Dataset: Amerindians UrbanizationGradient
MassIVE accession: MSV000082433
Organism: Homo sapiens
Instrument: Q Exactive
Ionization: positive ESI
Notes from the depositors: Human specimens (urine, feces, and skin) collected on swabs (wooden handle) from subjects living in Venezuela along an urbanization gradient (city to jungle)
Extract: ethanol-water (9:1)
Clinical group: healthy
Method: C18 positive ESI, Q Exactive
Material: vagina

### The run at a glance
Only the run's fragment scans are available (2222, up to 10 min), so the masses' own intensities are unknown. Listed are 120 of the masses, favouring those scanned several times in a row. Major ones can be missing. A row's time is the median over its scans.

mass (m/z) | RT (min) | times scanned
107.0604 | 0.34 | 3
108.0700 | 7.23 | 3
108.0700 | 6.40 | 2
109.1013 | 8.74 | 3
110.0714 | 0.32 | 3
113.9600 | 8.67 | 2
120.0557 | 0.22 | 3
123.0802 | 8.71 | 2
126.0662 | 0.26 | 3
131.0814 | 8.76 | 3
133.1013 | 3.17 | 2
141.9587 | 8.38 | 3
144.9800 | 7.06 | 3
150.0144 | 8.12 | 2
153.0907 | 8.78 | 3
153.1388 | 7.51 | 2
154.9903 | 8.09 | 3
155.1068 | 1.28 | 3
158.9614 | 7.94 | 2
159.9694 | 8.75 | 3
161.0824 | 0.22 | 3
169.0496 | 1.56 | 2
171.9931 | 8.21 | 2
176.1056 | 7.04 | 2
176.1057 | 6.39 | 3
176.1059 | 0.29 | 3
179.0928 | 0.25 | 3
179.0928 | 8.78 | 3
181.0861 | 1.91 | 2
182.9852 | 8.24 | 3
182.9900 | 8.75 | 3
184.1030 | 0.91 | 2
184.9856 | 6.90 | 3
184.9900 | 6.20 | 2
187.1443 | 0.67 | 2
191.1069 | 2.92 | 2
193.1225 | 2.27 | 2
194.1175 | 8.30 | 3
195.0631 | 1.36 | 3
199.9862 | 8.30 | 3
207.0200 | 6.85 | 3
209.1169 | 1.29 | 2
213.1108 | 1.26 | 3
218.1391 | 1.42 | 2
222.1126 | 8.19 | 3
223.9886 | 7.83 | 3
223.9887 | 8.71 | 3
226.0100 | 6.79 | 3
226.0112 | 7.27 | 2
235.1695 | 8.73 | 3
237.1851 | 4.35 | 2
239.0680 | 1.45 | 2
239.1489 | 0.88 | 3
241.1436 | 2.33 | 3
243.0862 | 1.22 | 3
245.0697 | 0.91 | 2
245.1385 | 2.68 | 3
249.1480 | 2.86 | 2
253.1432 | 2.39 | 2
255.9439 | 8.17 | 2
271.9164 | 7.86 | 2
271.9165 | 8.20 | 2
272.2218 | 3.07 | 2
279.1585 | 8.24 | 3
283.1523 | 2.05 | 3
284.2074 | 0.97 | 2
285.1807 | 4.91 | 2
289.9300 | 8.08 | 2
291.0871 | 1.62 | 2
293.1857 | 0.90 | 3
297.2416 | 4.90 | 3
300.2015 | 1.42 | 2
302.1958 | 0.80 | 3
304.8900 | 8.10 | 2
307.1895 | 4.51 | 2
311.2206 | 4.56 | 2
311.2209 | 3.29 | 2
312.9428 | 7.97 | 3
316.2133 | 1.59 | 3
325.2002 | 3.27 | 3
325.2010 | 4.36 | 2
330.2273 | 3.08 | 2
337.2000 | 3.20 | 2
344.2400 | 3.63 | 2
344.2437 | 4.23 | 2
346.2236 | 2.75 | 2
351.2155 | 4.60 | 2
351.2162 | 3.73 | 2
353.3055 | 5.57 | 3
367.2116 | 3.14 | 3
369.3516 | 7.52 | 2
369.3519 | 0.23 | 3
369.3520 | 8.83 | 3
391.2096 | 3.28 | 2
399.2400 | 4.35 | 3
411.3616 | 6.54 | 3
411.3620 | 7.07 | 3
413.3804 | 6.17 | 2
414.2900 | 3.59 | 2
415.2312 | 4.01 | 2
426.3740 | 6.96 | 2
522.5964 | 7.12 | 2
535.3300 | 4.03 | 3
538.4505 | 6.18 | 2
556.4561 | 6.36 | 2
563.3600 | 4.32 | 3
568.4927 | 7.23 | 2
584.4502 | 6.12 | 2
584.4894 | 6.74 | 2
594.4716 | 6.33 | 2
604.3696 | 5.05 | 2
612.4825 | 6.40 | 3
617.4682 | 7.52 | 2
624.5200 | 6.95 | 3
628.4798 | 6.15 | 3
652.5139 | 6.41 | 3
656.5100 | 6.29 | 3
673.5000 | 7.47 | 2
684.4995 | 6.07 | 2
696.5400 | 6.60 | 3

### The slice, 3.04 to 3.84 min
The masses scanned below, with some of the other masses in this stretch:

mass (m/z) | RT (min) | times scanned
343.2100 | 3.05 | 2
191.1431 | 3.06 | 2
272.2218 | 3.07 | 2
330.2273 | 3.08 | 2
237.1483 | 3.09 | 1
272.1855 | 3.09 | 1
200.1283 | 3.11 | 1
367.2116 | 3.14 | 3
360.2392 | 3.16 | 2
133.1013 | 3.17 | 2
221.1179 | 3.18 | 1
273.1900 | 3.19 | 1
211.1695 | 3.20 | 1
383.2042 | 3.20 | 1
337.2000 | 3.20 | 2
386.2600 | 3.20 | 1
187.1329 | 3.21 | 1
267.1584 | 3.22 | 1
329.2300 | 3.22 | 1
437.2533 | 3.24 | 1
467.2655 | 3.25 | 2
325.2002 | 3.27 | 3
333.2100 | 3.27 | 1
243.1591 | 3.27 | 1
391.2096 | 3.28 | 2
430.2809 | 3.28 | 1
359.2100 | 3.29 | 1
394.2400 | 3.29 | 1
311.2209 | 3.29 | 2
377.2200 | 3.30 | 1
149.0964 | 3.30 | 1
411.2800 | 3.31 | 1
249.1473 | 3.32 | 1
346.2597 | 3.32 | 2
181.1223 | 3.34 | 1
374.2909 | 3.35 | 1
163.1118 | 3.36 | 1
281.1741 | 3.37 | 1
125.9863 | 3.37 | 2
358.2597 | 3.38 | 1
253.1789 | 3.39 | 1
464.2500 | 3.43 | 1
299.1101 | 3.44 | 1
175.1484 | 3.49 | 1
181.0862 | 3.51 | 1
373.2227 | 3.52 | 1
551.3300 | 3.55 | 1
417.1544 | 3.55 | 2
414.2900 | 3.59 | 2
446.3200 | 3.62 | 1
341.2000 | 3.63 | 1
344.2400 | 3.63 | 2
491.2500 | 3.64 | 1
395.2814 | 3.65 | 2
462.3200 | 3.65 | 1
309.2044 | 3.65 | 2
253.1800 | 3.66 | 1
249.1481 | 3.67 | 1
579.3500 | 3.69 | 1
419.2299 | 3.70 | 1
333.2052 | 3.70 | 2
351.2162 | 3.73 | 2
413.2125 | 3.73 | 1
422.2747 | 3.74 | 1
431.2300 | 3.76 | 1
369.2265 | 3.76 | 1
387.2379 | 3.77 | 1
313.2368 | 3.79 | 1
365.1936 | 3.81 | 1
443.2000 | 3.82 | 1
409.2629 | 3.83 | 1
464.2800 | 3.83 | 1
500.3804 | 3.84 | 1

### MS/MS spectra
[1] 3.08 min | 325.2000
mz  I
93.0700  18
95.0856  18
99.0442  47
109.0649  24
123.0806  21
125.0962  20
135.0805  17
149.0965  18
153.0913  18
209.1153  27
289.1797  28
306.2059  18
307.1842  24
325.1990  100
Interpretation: Ion formula probably C18H29O5+.
Peak formulas, by exact mass: 93.0700 C7H9+ | 95.0856 C7H11+ | 99.0442 C5H7O2+ | 109.0649 C7H9O+ | 135.0805 C9H11O+ | 149.0965 C10H13O+ | 153.0913 C9H13O2+ | 289.1797 C18H25O3+ loss of 2 H2O | 325.1990 C18H29O5+ (precursor)

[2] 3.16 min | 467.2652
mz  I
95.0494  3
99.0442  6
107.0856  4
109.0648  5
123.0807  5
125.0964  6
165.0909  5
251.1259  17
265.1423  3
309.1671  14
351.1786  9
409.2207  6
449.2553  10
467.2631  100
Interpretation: Losses from the precursor: H2O to 449.2553. By mass alone: 107.0856 C8H11+.

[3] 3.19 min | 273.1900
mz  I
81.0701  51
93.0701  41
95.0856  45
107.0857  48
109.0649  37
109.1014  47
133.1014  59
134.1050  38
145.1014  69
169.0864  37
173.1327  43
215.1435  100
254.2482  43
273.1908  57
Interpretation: C14H26NO4+; most likely C14H22O4 as [M+NH4]+. No structure assigned. What was isolated is the M+1 isotope of that ion.

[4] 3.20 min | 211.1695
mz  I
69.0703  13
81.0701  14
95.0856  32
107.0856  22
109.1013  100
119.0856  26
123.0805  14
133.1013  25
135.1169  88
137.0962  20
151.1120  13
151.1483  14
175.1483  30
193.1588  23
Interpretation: C13H23O2+; most likely C13H22O2 as [M+H]+. No structure assigned.
Peak formulas, by exact mass: 69.0703 C5H9+ | 81.0701 C6H9+ | 95.0856 C7H11+ | 107.0856 C8H11+ | 109.1013 C8H13+ | 135.1169 C10H15+ loss of C3H8O2 | 137.0962 C9H13O+ loss of C4H10O | 151.1120 C10H15O+ loss of C3H8O | 151.1483 C11H19+ loss of C2H4O2 | 175.1483 C13H19+ loss of 2 H2O | 193.1588 C13H21O+ loss of H2O

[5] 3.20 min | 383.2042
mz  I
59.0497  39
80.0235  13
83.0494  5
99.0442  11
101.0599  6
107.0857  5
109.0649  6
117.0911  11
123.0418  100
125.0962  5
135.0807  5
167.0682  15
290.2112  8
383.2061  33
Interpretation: C18H32NaO7+; most likely C18H32O7 as [M+Na]+. No structure assigned. This ion alone may not settle the call.
Peak formulas, by exact mass: 59.0497 C3H7O+ | 83.0494 C5H7O+ | 99.0442 C5H7O2+ | 101.0599 C5H9O2+ | 107.0857 C8H11+ | 109.0649 C7H9O+ | 117.0911 C6H13O2+ | 123.0418 C5H8NaO2+ | 135.0807 C9H11O+ | 167.0682 C7H12NaO3+ | 383.2061 C18H32NaO7+ (precursor)

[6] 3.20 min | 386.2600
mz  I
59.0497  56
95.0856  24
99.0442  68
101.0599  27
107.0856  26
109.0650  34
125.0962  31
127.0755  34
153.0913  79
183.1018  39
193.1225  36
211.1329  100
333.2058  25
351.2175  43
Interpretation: By mass alone: 107.0856 C8H11+, 95.0856 C7H11+, 59.0497 C3H7O+.

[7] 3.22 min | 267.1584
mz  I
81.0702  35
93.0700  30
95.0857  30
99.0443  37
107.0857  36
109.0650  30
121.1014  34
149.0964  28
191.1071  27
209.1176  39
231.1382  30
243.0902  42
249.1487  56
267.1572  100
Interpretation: Losses from the precursor: H2O to 249.1487, 2 H2O to 231.1382. By mass alone: 107.0857 C8H11+, 95.0857 C7H11+, 93.0700 C7H9+, 81.0702 C6H9+.

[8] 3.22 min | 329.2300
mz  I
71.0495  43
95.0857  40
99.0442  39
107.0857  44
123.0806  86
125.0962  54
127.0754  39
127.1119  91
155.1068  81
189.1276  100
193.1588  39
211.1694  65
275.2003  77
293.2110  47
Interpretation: C18H33O5+; most likely C18H32O5 as [M+H]+. No structure assigned.
Peak formulas, by exact mass: 71.0495 C4H7O+ | 95.0857 C7H11+ | 99.0442 C5H7O2+ | 107.0857 C8H11+ | 127.0754 C7H11O2+ | 127.1119 C8H15O+ | 155.1068 C9H15O2+ | 193.1588 C13H21O+ | 211.1694 C13H23O2+ | 275.2003 C18H27O2+ loss of 3 H2O | 293.2110 C18H29O3+ loss of 2 H2O

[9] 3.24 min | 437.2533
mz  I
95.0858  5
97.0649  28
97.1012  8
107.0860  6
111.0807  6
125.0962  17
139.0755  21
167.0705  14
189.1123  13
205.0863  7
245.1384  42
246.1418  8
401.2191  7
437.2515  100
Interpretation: Candidate ion formulas, none certain: C24H37O7+ 0.86. If C24H37O7+: fragment formulas: 245.1384 C12H21O5+, 205.0863 C12H13O3+, 189.1123 C9H17O4+, 167.0705 C9H11O3+, 139.0755 C8H11O2+, 111.0807 C7H11O+, 107.0860 C8H11+, 97.1012 C7H13+, 97.0649 C6H9O+, 95.0858 C7H11+.

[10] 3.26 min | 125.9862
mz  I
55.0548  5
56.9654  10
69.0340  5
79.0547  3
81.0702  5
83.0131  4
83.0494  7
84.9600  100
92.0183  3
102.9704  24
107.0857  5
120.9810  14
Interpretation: Likely calcium adduct ion: CaC3H4NO2+.

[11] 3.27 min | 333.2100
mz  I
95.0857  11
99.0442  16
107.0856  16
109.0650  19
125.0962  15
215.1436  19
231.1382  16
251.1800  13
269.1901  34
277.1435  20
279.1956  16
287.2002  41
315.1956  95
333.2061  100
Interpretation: By mass alone: 107.0856 C8H11+, 95.0857 C7H11+.

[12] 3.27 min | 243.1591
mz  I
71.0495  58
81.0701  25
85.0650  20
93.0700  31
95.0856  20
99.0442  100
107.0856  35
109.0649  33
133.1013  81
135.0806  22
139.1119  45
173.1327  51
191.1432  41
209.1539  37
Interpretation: C13H23O4+; most likely C13H22O4 as [M+H]+. No structure assigned.
Peak formulas, by exact mass: 71.0495 C4H7O+ | 81.0701 C6H9+ | 85.0650 C5H9O+ | 93.0700 C7H9+ | 95.0856 C7H11+ | 99.0442 C5H7O2+ | 107.0856 C8H11+ | 109.0649 C7H9O+ | 139.1119 C9H15O+

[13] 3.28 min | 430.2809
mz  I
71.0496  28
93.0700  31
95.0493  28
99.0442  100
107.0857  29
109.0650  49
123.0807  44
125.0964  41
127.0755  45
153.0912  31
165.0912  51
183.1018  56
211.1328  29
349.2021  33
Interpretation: C22H40NO7+; most likely C22H36O7 as [M+NH4]+. No structure assigned. This scan alone may not settle the call.
Peak formulas, by exact mass: 71.0496 C4H7O+ | 93.0700 C7H9+ | 95.0493 C6H7O+ | 99.0442 C5H7O2+ | 107.0857 C8H11+ | 109.0650 C7H9O+ | 127.0755 C7H11O2+ | 153.0912 C9H13O2+ | 165.0912 C10H13O2+ | 183.1018 C10H15O3+ | 211.1328 C12H19O3+ | 349.2021 C20H29O5+

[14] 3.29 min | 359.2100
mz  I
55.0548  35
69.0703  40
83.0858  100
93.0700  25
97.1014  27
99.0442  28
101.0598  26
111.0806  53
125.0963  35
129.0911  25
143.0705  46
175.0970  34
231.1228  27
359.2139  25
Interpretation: By mass alone: 97.1014 C7H13+, 93.0700 C7H9+, 83.0858 C6H11+, 69.0703 C5H9+, 55.0548 C4H7+.

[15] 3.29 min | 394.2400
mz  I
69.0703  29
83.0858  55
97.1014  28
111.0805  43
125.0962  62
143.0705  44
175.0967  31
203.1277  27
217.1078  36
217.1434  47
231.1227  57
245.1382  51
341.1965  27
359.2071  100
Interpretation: By mass alone: 97.1014 C7H13+, 83.0858 C6H11+, 69.0703 C5H9+.

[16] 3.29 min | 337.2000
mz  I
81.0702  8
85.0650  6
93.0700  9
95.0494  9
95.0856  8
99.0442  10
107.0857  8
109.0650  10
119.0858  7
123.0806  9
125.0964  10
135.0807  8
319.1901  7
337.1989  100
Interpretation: Ion formula probably C19H29O5+. This scan alone may not settle the call.
Peak formulas, by exact mass: 81.0702 C6H9+ | 85.0650 C5H9O+ | 93.0700 C7H9+ | 95.0494 C6H7O+ | 95.0856 C7H11+ | 99.0442 C5H7O2+ | 107.0857 C8H11+ | 109.0650 C7H9O+ | 119.0858 C9H11+ | 135.0807 C9H11O+ | 319.1901 C19H27O4+ loss of H2O | 337.1989 C19H29O5+ (precursor)

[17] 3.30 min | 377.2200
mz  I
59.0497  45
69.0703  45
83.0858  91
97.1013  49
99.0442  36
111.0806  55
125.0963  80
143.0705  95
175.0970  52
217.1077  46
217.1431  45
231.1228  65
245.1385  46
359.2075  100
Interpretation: Ion formula probably C18H33O8+. This ion alone may not settle the call.
Peak formulas, by exact mass: 59.0497 C3H7O+ | 69.0703 C5H9+ | 83.0858 C6H11+ | 97.1013 C7H13+ | 99.0442 C5H7O2+ | 111.0806 C7H11O+ | 143.0705 C7H11O3+ | 175.0970 C8H15O4+ | 217.1077 C10H17O5+ | 217.1431 C11H21O4+ | 231.1228 C11H19O5+ | 245.1385 C12H21O5+ | 359.2075 C18H31O7+ loss of H2O

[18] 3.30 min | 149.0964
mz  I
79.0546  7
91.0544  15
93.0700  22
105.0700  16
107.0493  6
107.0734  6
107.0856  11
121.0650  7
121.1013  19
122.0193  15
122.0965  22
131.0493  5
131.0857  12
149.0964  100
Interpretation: Losses from the precursor: H2O to 131.0857, C2H4 to 121.0650, C2H2O to 107.0856, C3H6 to 107.0493. By mass alone: 131.0857 C10H11+, 107.0856 C8H11+, 105.0700 C8H9+, 93.0700 C7H9+, 91.0544 C7H7+, 79.0546 C6H7+.

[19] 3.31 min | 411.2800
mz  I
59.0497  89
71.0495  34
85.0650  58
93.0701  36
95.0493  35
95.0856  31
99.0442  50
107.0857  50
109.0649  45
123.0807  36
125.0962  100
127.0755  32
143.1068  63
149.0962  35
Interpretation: By mass alone: 107.0857 C8H11+, 95.0856 C7H11+, 93.0701 C7H9+, 59.0497 C3H7O+.

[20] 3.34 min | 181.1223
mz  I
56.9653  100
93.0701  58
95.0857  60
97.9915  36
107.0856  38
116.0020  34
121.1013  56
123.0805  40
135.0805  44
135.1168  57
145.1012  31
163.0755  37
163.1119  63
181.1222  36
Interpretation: The ion is C11H17O2+.
Peak formulas, by exact mass: 93.0701 C7H9+ loss of C4H8O2 | 95.0857 C7H11+ loss of C4H6O2 | 107.0856 C8H11+ loss of C3H6O2 | 135.0805 C9H11O+ loss of C2H6O | 135.1168 C10H15+ loss of CH2O2 | 145.1012 C11H13+ loss of 2 H2O | 163.1119 C11H15O+ loss of H2O | 181.1222 C11H17O2+ (precursor)

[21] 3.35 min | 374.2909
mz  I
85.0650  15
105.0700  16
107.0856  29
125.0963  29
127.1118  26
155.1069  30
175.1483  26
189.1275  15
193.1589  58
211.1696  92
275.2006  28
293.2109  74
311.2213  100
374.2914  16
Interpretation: Ion formula probably C20H40NO5+. This scan alone may not settle the call.
Peak formulas, by exact mass: 85.0650 C5H9O+ | 105.0700 C8H9+ | 107.0856 C8H11+ | 127.1118 C8H15O+ | 155.1069 C9H15O2+ | 175.1483 C13H19+ | 189.1275 C13H17O+ | 193.1589 C13H21O+ | 211.1696 C13H23O2+ | 275.2006 C18H27O2+ | 293.2109 C18H29O3+ | 311.2213 C18H31O4+ | 374.2914 C20H40NO5+ (precursor)

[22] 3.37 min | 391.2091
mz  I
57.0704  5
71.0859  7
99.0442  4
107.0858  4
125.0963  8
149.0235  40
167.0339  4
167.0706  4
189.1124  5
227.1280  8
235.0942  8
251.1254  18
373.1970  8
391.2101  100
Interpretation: C20H32NaO6+; most likely C20H32O6 as [M+Na]+. No structure assigned.
Peak formulas, by exact mass: 57.0704 C4H9+ | 71.0859 C5H11+ | 99.0442 C5H7O2+ | 107.0858 C8H11+ | 149.0235 C8H5O3+ | 167.0339 C8H7O4+ | 167.0706 C9H11O3+ | 189.1124 C9H17O4+ | 227.1280 C12H19O4+ | 235.0942 C11H16NaO4+ | 251.1254 C12H20NaO4+ | 373.1970 C20H30NaO5+ loss of H2O | 391.2101 C20H32NaO6+ (precursor)

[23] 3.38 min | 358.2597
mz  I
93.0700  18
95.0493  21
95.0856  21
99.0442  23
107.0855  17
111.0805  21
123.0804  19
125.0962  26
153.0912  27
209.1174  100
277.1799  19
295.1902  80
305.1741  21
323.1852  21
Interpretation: C19H36NO5+; most likely C19H32O5 as [M+NH4]+. No structure assigned. This scan alone may not settle the call.
Peak formulas, by exact mass: 93.0700 C7H9+ | 95.0493 C6H7O+ | 95.0856 C7H11+ | 99.0442 C5H7O2+ | 107.0855 C8H11+ | 111.0805 C7H11O+ | 153.0912 C9H13O2+ | 277.1799 C17H25O3+ | 295.1902 C17H27O4+

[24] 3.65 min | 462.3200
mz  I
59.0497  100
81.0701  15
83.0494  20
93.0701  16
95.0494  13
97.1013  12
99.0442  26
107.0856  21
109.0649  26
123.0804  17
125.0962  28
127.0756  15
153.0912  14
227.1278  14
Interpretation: Candidate ion formulas, none certain: C27H44NO5+ 0.65. If C27H44NO5+: fragments: 227.1278 C12H19O4+, 153.0912 C9H13O2+, 127.0756 C7H11O2+, 109.0649 C7H9O+, 107.0856 C8H11+, 99.0442 C5H7O2+, 97.1013 C7H13+, 95.0494 C6H7O+, 93.0701 C7H9+, 83.0494 C5H7O+, 81.0701 C6H9+, 59.0497 C3H7O+.

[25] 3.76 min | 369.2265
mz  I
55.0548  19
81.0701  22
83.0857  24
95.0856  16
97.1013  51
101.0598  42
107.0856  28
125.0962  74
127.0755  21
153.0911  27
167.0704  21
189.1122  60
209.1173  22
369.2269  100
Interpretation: The ion is C20H33O6+.
Peak formulas, by exact mass: 55.0548 C4H7+ | 81.0701 C6H9+ | 83.0857 C6H11+ | 95.0856 C7H11+ | 97.1013 C7H13+ | 101.0598 C5H9O2+ | 107.0856 C8H11+ | 127.0755 C7H11O2+ | 153.0911 C9H13O2+ | 167.0704 C9H11O3+ | 189.1122 C9H17O4+ | 209.1173 C12H17O3+ | 369.2269 C20H33O6+ (precursor)

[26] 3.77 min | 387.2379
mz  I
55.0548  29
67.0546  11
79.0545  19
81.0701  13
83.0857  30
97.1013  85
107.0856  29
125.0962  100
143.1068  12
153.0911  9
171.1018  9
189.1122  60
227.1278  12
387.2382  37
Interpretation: The ion is C20H35O7+.
Peak formulas, by exact mass: 55.0548 C4H7+ | 67.0546 C5H7+ | 79.0545 C6H7+ | 81.0701 C6H9+ | 83.0857 C6H11+ | 97.1013 C7H13+ | 107.0856 C8H11+ | 143.1068 C8H15O2+ | 153.0911 C9H13O2+ | 171.1018 C9H15O3+ | 189.1122 C9H17O4+ | 227.1278 C12H19O4+ | 387.2382 C20H35O7+ (precursor)

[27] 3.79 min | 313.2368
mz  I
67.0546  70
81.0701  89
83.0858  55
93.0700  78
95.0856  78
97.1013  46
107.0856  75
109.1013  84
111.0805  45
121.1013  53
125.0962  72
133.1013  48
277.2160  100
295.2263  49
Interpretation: The ion is C18H33O4+.
Peak formulas, by exact mass: 67.0546 C5H7+ | 81.0701 C6H9+ | 83.0858 C6H11+ | 93.0700 C7H9+ | 95.0856 C7H11+ | 97.1013 C7H13+ | 107.0856 C8H11+ | 109.1013 C8H13+ | 111.0805 C7H11O+ | 277.2160 C18H29O2+ loss of 2 H2O | 295.2263 C18H31O3+ loss of H2O

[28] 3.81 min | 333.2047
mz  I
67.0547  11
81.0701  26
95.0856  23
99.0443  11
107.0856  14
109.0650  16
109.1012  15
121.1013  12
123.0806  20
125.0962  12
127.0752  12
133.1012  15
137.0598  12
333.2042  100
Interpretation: The ion is C20H29O4+.
Peak formulas, by exact mass: 67.0547 C5H7+ | 81.0701 C6H9+ | 95.0856 C7H11+ | 99.0443 C5H7O2+ | 107.0856 C8H11+ | 109.0650 C7H9O+ | 109.1012 C8H13+ | 127.0752 C7H11O2+ | 137.0598 C8H9O2+ | 333.2042 C20H29O4+ (precursor)

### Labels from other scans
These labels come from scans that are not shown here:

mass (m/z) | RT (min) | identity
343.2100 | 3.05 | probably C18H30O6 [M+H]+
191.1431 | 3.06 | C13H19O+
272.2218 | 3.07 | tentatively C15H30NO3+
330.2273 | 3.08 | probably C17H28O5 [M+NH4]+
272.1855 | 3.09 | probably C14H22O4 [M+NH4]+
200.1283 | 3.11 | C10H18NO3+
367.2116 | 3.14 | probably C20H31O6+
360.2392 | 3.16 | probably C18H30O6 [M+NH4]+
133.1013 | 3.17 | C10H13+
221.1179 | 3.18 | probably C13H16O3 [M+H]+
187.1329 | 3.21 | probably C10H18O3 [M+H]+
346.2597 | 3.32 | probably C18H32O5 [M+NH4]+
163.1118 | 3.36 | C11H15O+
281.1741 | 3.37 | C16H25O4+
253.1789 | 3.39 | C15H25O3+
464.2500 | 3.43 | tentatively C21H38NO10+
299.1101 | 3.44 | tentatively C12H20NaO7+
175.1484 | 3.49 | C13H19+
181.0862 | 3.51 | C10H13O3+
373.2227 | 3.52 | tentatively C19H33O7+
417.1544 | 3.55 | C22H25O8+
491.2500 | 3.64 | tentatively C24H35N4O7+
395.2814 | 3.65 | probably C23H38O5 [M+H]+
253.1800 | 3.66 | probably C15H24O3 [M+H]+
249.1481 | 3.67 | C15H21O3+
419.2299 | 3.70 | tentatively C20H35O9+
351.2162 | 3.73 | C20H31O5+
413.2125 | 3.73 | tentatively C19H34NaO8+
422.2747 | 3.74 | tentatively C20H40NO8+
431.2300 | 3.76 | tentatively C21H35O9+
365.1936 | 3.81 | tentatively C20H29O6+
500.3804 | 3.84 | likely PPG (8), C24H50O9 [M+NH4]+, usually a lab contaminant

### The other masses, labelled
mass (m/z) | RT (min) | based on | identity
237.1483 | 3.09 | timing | probably [M+H-H2O]+ of the molecule that gives 272.1855 (C14H22O4)
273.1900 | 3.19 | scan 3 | perhaps an isotope peak of C14H26NO4+
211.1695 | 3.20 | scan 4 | probably C13H22O2 [M+H]+
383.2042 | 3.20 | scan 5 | probably C18H32O7 [M+Na]+
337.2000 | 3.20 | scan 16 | tentatively C19H29O5+
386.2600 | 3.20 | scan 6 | not assigned
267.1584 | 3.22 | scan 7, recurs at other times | not assigned (perhaps background, or a peak's tail)
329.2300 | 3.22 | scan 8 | probably C18H32O5 [M+H]+
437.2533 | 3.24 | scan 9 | not assigned
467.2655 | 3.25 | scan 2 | not assigned
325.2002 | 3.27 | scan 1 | tentatively C18H29O5+
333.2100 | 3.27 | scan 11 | not assigned
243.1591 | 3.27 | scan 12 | probably C13H22O4 [M+H]+
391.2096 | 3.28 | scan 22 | probably C20H32O6 [M+Na]+
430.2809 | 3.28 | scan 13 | probably C22H36O7 [M+NH4]+
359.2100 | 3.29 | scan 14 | not assigned
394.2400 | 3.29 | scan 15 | not assigned
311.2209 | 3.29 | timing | probably [M+H-H2O]+ of the molecule that gives 329.2300 (C18H32O5)
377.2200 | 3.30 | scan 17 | tentatively C18H33O8+
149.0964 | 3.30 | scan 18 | not assigned
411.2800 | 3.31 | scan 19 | not assigned
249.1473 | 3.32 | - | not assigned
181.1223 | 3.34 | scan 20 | C11H17O2+
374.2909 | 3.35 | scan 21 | tentatively C20H40NO5+
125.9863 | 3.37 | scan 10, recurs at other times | probably a calcium adduct ion (perhaps background, or a peak's tail)
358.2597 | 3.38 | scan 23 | probably C19H32O5 [M+NH4]+
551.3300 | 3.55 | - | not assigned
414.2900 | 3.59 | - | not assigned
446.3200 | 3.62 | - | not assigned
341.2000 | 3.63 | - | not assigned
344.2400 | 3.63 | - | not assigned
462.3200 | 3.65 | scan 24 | not assigned
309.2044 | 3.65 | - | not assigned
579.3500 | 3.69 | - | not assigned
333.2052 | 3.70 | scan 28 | C20H29O4+
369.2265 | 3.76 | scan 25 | C20H33O6+
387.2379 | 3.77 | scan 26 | C20H35O7+
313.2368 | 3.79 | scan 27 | C18H33O4+
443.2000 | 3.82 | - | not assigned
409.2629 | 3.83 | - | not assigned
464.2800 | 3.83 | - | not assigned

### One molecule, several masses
- At 3.09 min, 2 masses probably come from one molecule, C14H22O4: 272.1855 [M+NH4]+ and 237.1483 [M+H-H2O]+.
- At 3.22 min, 2 masses probably come from one molecule, C18H32O5: 329.2300 [M+H]+ and 311.2209 [M+H-H2O]+.